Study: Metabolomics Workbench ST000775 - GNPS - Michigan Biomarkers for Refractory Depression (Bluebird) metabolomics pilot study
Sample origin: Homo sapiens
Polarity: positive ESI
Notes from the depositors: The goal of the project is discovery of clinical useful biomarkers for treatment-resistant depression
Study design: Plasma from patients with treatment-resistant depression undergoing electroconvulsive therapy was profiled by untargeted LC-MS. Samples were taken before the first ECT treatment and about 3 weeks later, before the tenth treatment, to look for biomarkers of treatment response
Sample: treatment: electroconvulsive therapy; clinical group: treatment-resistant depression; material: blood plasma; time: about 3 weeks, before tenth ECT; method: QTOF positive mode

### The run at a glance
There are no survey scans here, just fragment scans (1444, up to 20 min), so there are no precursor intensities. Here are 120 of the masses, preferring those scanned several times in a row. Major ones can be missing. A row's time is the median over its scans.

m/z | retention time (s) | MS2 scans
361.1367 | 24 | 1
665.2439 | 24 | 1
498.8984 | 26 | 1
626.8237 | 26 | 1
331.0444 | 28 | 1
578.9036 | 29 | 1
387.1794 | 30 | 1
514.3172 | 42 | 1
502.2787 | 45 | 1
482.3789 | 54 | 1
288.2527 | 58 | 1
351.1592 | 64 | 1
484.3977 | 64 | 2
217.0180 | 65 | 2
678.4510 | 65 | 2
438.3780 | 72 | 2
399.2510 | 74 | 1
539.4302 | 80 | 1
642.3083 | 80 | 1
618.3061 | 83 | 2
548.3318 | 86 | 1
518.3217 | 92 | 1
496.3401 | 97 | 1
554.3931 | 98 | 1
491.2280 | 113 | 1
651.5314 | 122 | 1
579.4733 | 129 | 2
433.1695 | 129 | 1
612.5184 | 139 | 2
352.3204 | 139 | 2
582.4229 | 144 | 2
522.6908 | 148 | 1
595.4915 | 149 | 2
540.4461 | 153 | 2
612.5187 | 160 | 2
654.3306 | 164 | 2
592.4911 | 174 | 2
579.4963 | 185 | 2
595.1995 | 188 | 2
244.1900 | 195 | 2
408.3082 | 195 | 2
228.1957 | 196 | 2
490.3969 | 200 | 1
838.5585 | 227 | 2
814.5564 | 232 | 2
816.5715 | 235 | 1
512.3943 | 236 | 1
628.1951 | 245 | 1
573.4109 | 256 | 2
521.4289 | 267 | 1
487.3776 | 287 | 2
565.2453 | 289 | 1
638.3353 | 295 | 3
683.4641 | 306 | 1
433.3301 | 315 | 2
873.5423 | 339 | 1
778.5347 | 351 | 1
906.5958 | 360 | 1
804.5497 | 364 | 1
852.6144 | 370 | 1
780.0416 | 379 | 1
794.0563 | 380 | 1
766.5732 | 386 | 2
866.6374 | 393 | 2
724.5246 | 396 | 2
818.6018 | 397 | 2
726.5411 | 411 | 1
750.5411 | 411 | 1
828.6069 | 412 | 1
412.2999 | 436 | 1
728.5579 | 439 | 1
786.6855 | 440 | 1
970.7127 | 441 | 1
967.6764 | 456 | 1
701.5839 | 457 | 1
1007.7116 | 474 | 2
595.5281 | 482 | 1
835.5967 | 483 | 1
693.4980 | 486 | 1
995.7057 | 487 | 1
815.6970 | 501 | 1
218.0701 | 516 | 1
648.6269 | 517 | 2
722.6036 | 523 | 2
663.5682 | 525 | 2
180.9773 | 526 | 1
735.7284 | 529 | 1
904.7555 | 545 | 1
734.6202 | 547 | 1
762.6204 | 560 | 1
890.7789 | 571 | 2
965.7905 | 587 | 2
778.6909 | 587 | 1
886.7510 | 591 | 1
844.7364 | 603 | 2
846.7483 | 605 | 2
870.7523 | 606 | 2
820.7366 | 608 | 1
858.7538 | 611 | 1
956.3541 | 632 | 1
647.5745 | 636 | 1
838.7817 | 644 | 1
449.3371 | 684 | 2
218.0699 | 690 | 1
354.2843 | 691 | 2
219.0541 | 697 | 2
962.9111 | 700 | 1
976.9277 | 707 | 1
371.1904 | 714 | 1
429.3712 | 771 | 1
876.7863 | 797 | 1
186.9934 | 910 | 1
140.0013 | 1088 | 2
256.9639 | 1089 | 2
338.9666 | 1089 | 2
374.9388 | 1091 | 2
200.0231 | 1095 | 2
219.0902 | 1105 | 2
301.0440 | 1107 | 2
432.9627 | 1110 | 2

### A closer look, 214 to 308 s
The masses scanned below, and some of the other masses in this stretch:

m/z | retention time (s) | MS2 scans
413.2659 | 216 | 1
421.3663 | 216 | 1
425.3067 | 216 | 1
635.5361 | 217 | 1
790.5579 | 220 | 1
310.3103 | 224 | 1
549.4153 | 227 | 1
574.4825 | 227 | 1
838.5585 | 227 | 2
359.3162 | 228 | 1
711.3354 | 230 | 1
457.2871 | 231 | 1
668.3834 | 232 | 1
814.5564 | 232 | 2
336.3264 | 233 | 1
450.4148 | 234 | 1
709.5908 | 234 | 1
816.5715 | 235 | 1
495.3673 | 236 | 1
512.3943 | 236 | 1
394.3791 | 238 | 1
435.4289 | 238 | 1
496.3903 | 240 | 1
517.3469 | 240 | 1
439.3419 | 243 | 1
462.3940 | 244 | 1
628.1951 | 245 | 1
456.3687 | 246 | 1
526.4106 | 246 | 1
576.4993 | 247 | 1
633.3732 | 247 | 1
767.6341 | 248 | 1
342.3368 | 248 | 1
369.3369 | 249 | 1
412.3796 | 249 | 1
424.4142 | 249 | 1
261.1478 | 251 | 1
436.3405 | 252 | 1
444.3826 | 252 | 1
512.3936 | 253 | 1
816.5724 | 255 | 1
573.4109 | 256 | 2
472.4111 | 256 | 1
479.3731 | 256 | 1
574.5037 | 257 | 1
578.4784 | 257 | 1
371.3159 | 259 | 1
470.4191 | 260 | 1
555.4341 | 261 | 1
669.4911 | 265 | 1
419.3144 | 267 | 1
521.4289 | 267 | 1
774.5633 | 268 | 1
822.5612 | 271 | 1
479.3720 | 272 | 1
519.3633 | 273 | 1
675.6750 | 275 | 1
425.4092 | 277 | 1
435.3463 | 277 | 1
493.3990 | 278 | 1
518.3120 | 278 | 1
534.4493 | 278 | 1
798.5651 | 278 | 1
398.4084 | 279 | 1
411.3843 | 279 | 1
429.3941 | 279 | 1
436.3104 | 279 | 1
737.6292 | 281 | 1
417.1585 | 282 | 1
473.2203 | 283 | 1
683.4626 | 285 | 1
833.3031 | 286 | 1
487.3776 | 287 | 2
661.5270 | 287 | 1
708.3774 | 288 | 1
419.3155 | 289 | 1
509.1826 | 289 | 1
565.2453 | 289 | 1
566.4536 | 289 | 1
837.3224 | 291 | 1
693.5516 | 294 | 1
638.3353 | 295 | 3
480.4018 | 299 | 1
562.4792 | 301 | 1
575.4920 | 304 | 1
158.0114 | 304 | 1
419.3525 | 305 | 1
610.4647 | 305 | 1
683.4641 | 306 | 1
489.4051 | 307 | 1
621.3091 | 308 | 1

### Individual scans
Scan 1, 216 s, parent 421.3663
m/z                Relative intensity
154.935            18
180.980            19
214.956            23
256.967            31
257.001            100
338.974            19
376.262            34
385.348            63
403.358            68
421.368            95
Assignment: Likely formula C27H48O3 ([M+H]+, ion C27H49O3+).

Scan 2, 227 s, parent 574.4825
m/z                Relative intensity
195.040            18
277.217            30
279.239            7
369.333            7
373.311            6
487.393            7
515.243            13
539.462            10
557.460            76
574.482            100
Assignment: Best ion formula, uncertain: C36H64NO4+.
Peak assignments: 574.482: C36H64NO4+ (precursor); 557.460: C36H61O4+; 373.311: C25H41O2+; 277.217: C18H29O2+

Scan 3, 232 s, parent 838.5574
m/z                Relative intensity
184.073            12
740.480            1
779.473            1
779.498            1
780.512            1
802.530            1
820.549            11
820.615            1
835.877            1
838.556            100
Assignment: Likely formula C46H80NO10P ([M+H]+, ion C46H81NO10P+). Class: Glycerophospholipids.
Peak assignments: 838.556: C46H81NO10P+ (precursor); 820.549: C46H79NO9P+; 184.073: C5H15NO4P+

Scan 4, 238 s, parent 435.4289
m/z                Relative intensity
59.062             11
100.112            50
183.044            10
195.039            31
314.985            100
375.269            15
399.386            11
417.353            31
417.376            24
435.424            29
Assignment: Fragments with one fitting formula: 100.112 C6H14N+, 59.062 C2H7N2+.

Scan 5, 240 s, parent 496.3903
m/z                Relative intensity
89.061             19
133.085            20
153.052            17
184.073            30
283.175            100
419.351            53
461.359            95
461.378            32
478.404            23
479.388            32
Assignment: Not annotated.

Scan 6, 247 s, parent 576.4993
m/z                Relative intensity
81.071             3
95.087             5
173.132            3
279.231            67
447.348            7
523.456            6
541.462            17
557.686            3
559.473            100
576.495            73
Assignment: Candidate ion formulas, none certain: C36H66NO4+ 0.86. The first would be C36H62O4 as [M+NH4]+. Under C36H66NO4+: assigned product ions: 559.473 C36H63O4+, 541.462 C36H61O3+, 447.348 C28H47O4+, 279.231 C18H31O2+, 95.087 C7H11+. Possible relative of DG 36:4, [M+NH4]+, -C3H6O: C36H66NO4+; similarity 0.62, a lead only.

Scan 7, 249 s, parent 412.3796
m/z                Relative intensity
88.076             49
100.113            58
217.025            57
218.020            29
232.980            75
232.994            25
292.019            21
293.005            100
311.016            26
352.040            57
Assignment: Fragments with one fitting formula: 100.113 C6H14N+, 88.076 C4H10NO+.

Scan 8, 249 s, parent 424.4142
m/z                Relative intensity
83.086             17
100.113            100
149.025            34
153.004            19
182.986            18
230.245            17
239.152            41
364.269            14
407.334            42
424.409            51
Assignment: Fragments with one fitting formula: 100.113 C6H14N+, 83.086 C6H11+.

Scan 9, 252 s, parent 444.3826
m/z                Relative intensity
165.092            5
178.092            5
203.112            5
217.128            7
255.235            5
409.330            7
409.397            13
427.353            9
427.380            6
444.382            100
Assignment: Best ion formula, uncertain: C29H50NO2+. Another ion of the same compound would help confirm this.

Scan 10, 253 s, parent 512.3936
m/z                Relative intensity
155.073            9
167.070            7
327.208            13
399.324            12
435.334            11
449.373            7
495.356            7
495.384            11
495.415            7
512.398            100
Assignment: Best ion formula, uncertain: C29H54NO6+.

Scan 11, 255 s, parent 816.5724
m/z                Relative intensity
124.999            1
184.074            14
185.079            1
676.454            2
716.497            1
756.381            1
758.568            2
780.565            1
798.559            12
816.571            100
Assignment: Best ion formula, uncertain: C44H83NO10P+. This spectrum alone may not be enough to confirm it.
Peak assignments: 816.571: C44H83NO10P+ (precursor); 758.568: C42H81NO8P+; 676.454: C35H67NO9P+; 184.074: C5H15NO4P+

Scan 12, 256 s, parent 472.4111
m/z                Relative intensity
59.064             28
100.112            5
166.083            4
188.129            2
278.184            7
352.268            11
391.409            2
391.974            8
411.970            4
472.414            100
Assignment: Fragments with one fitting formula: 100.112 C6H14N+.

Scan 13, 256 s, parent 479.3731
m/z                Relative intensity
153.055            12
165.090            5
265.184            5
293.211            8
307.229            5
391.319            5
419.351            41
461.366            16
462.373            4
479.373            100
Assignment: Likely formula C29H50O5 ([M+H]+, ion C29H51O5+).
Peak assignments: 479.373: C29H51O5+ (precursor); 462.373: C29H50O4+•; 461.366: C29H49O4+; 419.351: C27H47O3+; 307.229: C19H31O3+; 293.211: C18H29O3+; 153.055: C8H9O3+

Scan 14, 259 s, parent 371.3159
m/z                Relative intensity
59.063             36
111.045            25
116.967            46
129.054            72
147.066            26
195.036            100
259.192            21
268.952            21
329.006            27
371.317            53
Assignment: Best ion formula, uncertain: C22H43O4+. Another ion of the same compound would help confirm this.

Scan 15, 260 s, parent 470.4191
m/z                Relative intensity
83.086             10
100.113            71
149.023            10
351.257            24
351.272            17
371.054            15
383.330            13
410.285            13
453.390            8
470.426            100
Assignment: Best ion formula, uncertain: C28H56NO4+.

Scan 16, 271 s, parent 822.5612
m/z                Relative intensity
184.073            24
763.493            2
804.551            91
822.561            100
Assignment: Likely the lipid PC 38:6;O (C46H80NO9P, [M+H]+).
Peak assignments: 822.561: C46H81NO9P+ (precursor); 804.551: C46H79NO8P+; 184.073: C5H15NO4P+

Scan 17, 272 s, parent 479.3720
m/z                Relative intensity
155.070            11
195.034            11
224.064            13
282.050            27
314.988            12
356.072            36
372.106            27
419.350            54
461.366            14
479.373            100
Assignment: Best ion formula, uncertain: C29H51O5+. This spectrum alone may not be enough to confirm it.

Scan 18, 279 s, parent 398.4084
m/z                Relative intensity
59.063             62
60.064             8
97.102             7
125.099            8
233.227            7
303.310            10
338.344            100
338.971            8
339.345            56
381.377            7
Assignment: Fragments with one fitting formula: 97.102 C7H13+.

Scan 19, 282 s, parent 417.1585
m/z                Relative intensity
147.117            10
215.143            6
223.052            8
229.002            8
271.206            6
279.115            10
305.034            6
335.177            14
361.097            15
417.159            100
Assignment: Likely CC(C)(C)c1ccc(OP2OCC3(COP(O)OC3)CO2)c(C(C)(C)C)c1 (C19H30O6P2, [M+H]+). Class: Benzene and substituted derivatives.
Peak assignments: 417.159: C19H31O6P2+ (precursor); 361.097: C15H23O6P2+; 335.177: C19H28O3P+; 305.034: C11H15O6P2+; 229.002: C5H11O6P2+ (piece *OP1OCC2(COP(O)OC2)CO1); 223.052: C11H12O3P+; 215.143: C15H19O+; 147.117: C11H15+
Chance of each structure for C19H30O6P2 [M+H]+: 79% CC(C)(C)c1ccc(OP2OCC3(COP(O)OC3)CO2)c(C(C)(C)C)c1; 21% something else

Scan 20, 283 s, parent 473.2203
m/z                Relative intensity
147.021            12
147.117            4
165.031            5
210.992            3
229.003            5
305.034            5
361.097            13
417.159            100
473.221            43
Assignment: Losses from the precursor: C4H8 to 417.159. Candidate ion formulas, none certain: C23H39O6P2+ 0.16.

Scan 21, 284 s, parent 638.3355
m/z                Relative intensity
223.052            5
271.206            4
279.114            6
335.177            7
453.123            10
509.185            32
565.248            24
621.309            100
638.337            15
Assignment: Best ion formula, uncertain: C33H54NO7P2+.
Peak assignments: 638.337: C33H54NO7P2+ (precursor); 621.309: C33H51O7P2+; 565.248: C29H43O7P2+; 509.185: C25H35O7P2+; 453.123: C21H27O7P2+; 271.206: C19H27O+; 223.052: C11H12O3P+
Chance of each structure for C33H50O7P2 [M+NH4]+: 39% CC(C)(C)c1ccc(OP2OCC3(CO2)COP(=O)(Oc2ccc(C(C)(C)C)cc2C(C)(C)C)OC3)c(C(C)(C)C)c1; 61% something else

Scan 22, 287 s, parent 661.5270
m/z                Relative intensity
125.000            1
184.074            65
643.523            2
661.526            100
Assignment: Fragments are those of a sphingomyelin. Mass fits SM 31:1;O2, C36H73N2O6P, as [M+H]+.
Peak assignments: 661.526: C36H74N2O6P+ (precursor); 184.074: C5H15NO4P+

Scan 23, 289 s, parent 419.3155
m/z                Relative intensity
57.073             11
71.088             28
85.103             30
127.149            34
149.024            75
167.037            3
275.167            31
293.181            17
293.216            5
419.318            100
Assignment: Best ion formula, uncertain: C26H43O4+. This spectrum alone may not be enough to confirm it.

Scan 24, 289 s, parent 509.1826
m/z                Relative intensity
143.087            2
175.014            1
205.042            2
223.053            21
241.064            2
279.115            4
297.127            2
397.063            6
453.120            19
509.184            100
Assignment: Reads as metal adduct ion.

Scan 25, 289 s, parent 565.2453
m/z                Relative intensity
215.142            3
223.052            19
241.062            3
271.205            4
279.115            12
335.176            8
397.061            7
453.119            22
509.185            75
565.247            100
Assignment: Best ion formula, uncertain: C29H43O7P2+.
Peak assignments: 565.247: C29H43O7P2+ (precursor); 509.185: C25H35O7P2+; 397.061: C17H19O7P2+; 279.115: C15H20O3P+; 271.205: C19H27O+; 215.142: C15H19O+

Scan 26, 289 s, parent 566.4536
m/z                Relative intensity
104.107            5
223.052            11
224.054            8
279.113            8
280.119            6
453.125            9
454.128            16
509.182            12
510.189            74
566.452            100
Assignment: Best ion formula, uncertain: C30H65NO6P+.

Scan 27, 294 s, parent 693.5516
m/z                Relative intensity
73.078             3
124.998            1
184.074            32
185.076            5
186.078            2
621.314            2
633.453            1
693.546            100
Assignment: Candidate ion formulas, none certain: C37H78N2O7P+ 0.13.

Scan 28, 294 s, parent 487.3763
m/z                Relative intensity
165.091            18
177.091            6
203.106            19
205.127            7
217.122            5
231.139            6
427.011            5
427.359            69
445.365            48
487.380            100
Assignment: Composition C31H51O4+; not identified further. Class: Prenol lipids.
Peak assignments: 487.380: C31H51O4+ (precursor); 427.359: C29H47O2+; 231.139: C15H19O2+; 217.122: C14H17O2+; 203.106: C13H15O2+; 177.091: C11H13O2+; 165.091: C10H13O2+

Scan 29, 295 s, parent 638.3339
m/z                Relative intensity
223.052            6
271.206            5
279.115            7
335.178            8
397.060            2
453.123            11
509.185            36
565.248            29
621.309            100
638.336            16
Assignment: Best ion formula, uncertain: C33H54NO7P2+.
Peak assignments: 638.336: C33H54NO7P2+ (precursor); 621.309: C33H51O7P2+; 565.248: C29H43O7P2+; 509.185: C25H35O7P2+; 453.123: C21H27O7P2+; 279.115: C15H20O3P+; 271.206: C19H27O+; 223.052: C11H12O3P+
Chance of each structure for C33H50O7P2 [M+NH4]+: 39% CC(C)(C)c1ccc(OP2OCC3(CO2)COP(=O)(Oc2ccc(C(C)(C)C)cc2C(C)(C)C)OC3)c(C(C)(C)C)c1; 61% something else

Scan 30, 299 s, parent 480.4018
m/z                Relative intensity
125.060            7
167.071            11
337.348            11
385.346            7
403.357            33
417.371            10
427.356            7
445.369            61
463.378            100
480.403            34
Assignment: Likely formula C29H50O4 ([M+NH4]+, ion C29H54NO4+).
Peak assignments: 480.403: C29H54NO4+ (precursor); 463.378: C29H51O4+; 445.369: C29H49O3+; 427.356: C29H47O2+; 417.371: C28H49O2+; 403.357: C27H47O2+; 385.346: C27H45O+; 337.348: C23H45O+; 167.071: C9H11O3+; 125.060: C7H9O2+
Chance of each structure for C29H50O4 [M+NH4]+: 16% CC1=C(CCC(C)(O)CCCC(C)CCCC(C)CCCC(C)C)C(=O)C2(C)OC2(C)C1=O; 15% Alpha-Tocospiro A, CC(=O)C1(O)C(C)=C(C)C(=O)C12CCC(C)(CCCC(C)CCCC(C)CCCC(C)C)O2; 10% CC1=C(C)C(=O)C2(CCC(C)(O)CCCC(C)CCCC(C)CCCC(C)C)OC2(C)C1=O; 7% CC1=C2CCC(C)(CCCC(C)CCCC(C)CCCC(C)C)OC23OC3(C)C(C)(O)C1=O; 5% CC(=O)C12OC(C)(CCCC(C)CCCC(C)CCCC(C)C)CCC1(O)C(=O)C(C)=C2C; 47% something else

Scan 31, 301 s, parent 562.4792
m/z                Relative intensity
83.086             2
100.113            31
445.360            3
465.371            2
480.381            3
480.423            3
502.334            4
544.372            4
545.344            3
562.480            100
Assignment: Fragments with one fitting formula: 100.113 C6H14N+, 83.086 C6H11+. Candidate ion formulas, none certain: C35H64NO4+ 0.11.

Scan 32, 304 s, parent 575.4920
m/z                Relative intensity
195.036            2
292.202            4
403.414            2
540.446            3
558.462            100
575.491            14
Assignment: Best ion formula, uncertain: C34H63N4O3+.
Peak assignments: 575.491: C34H63N4O3+ (precursor); 558.462: C34H60N3O3+

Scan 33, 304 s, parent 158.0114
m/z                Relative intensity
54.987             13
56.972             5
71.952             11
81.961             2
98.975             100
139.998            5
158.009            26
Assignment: Reads as inorganic or metal-containing ion.

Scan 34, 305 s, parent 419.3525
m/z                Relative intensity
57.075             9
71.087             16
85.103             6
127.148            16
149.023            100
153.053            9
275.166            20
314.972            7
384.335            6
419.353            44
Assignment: Fragments with one fitting formula: 127.148 C9H19+, 85.103 C6H13+.

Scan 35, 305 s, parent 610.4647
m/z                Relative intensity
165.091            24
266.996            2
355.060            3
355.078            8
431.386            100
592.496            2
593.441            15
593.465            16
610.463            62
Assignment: Losses from the precursor: NH3 to 593.441. Candidate ion formulas, none certain: C33H65NNaO7+ 0.36.

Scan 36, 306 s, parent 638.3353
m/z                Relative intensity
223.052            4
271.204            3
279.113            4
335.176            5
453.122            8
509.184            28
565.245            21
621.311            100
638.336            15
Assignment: Best ion formula, uncertain: C33H54NO7P2+.
Peak assignments: 638.336: C33H54NO7P2+ (precursor); 621.311: C33H51O7P2+; 509.184: C25H35O7P2+; 453.122: C21H27O7P2+
Chance of each structure for C33H50O7P2 [M+NH4]+: 39% CC(C)(C)c1ccc(OP2OCC3(CO2)COP(=O)(Oc2ccc(C(C)(C)C)cc2C(C)(C)C)OC3)c(C(C)(C)C)c1; 61% something else

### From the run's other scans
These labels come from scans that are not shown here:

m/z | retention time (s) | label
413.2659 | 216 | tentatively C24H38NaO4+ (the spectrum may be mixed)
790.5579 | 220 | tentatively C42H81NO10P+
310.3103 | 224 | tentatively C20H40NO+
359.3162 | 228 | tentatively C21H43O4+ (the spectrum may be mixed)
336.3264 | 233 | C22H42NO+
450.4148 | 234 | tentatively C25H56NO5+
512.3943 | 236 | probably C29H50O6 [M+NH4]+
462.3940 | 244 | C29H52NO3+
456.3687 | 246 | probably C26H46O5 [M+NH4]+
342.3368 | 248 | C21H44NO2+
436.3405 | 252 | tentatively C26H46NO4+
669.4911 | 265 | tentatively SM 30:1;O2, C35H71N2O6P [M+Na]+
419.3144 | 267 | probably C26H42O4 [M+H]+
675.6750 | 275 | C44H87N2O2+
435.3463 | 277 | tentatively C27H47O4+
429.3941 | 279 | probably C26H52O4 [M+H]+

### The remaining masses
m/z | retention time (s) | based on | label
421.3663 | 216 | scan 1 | probably C27H48O3 [M+H]+
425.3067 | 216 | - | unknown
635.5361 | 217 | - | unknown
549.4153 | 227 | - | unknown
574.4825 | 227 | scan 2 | tentatively C36H64NO4+
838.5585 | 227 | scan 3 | probably C46H80NO10P [M+H]+
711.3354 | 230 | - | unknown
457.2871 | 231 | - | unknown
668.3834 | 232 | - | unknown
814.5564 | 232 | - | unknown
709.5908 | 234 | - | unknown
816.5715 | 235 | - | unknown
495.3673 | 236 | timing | probably [M+H]+ of the molecule that gives 512.3943 (C29H50O6)
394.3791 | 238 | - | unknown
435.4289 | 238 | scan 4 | unknown
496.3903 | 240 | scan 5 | unknown
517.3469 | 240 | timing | probably [M+Na]+ of the molecule that gives 512.3943 (C29H50O6)
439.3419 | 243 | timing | probably [M+H]+ of the molecule that gives 456.3687 (C26H46O5)
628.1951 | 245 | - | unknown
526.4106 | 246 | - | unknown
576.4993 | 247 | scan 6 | unknown
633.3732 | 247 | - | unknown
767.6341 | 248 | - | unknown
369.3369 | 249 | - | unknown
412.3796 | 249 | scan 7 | unknown
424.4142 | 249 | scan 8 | unknown
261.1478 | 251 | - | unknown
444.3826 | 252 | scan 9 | tentatively C29H50NO2+
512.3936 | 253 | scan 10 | tentatively C29H54NO6+
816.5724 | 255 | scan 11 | tentatively C44H83NO10P+
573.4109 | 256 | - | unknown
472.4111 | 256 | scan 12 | unknown
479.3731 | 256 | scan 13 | probably C29H50O5 [M+H]+
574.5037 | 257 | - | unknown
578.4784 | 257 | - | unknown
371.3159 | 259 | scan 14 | tentatively C22H43O4+
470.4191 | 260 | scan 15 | tentatively C28H56NO4+
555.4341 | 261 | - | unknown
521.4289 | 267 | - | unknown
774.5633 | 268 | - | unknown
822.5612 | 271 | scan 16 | likely PC 38:6;O, C46H80NO9P [M+H]+
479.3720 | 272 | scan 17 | tentatively C29H51O5+
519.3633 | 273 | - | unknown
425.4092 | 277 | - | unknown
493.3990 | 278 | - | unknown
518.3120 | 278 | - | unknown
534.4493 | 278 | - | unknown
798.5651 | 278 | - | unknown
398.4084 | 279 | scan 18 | unknown
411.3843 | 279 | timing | probably [M+H-H2O]+ of the molecule that gives 429.3941 (C26H52O4)
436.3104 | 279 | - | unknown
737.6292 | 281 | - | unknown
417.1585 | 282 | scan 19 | likely CC(C)(C)c1ccc(OP2OCC3(COP(O)OC3)CO2)c(C(C)(C)C)c1, C19H30O6P2 [M+H]+, usually a lab contaminant
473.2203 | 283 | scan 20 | unknown
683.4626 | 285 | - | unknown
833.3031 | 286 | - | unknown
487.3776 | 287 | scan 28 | C31H51O4+
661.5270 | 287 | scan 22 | SM 31:1;O2, C36H73N2O6P [M+H]+
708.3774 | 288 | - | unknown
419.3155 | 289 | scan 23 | tentatively C26H43O4+
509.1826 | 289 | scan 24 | probably a metal adduct ion
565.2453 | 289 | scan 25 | tentatively C29H43O7P2+
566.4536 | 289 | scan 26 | tentatively C30H65NO6P+
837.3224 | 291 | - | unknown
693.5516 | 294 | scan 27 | unknown
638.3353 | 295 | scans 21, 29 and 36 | tentatively C33H54NO7P2+
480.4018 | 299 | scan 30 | probably C29H50O4 [M+NH4]+
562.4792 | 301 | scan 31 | unknown
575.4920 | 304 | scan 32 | tentatively C34H63N4O3+
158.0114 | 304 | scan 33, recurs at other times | probably an inorganic or metal-containing ion (perhaps background, or a peak's tail)
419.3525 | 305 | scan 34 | unknown
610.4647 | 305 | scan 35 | unknown
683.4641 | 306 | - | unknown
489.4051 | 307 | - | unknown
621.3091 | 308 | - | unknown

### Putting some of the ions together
- At 236 s, 3 masses probably come from one molecule, C29H50O6: 512.3943 [M+NH4]+, 495.3673 [M+H]+ and 517.3469 [M+Na]+.
- At 246 s, 2 masses probably come from one molecule, C26H46O5: 456.3687 [M+NH4]+ and 439.3419 [M+H]+.
- At 279 s, 2 masses probably come from one molecule, C26H52O4: 429.3941 [M+H]+ and 411.3843 [M+H-H2O]+.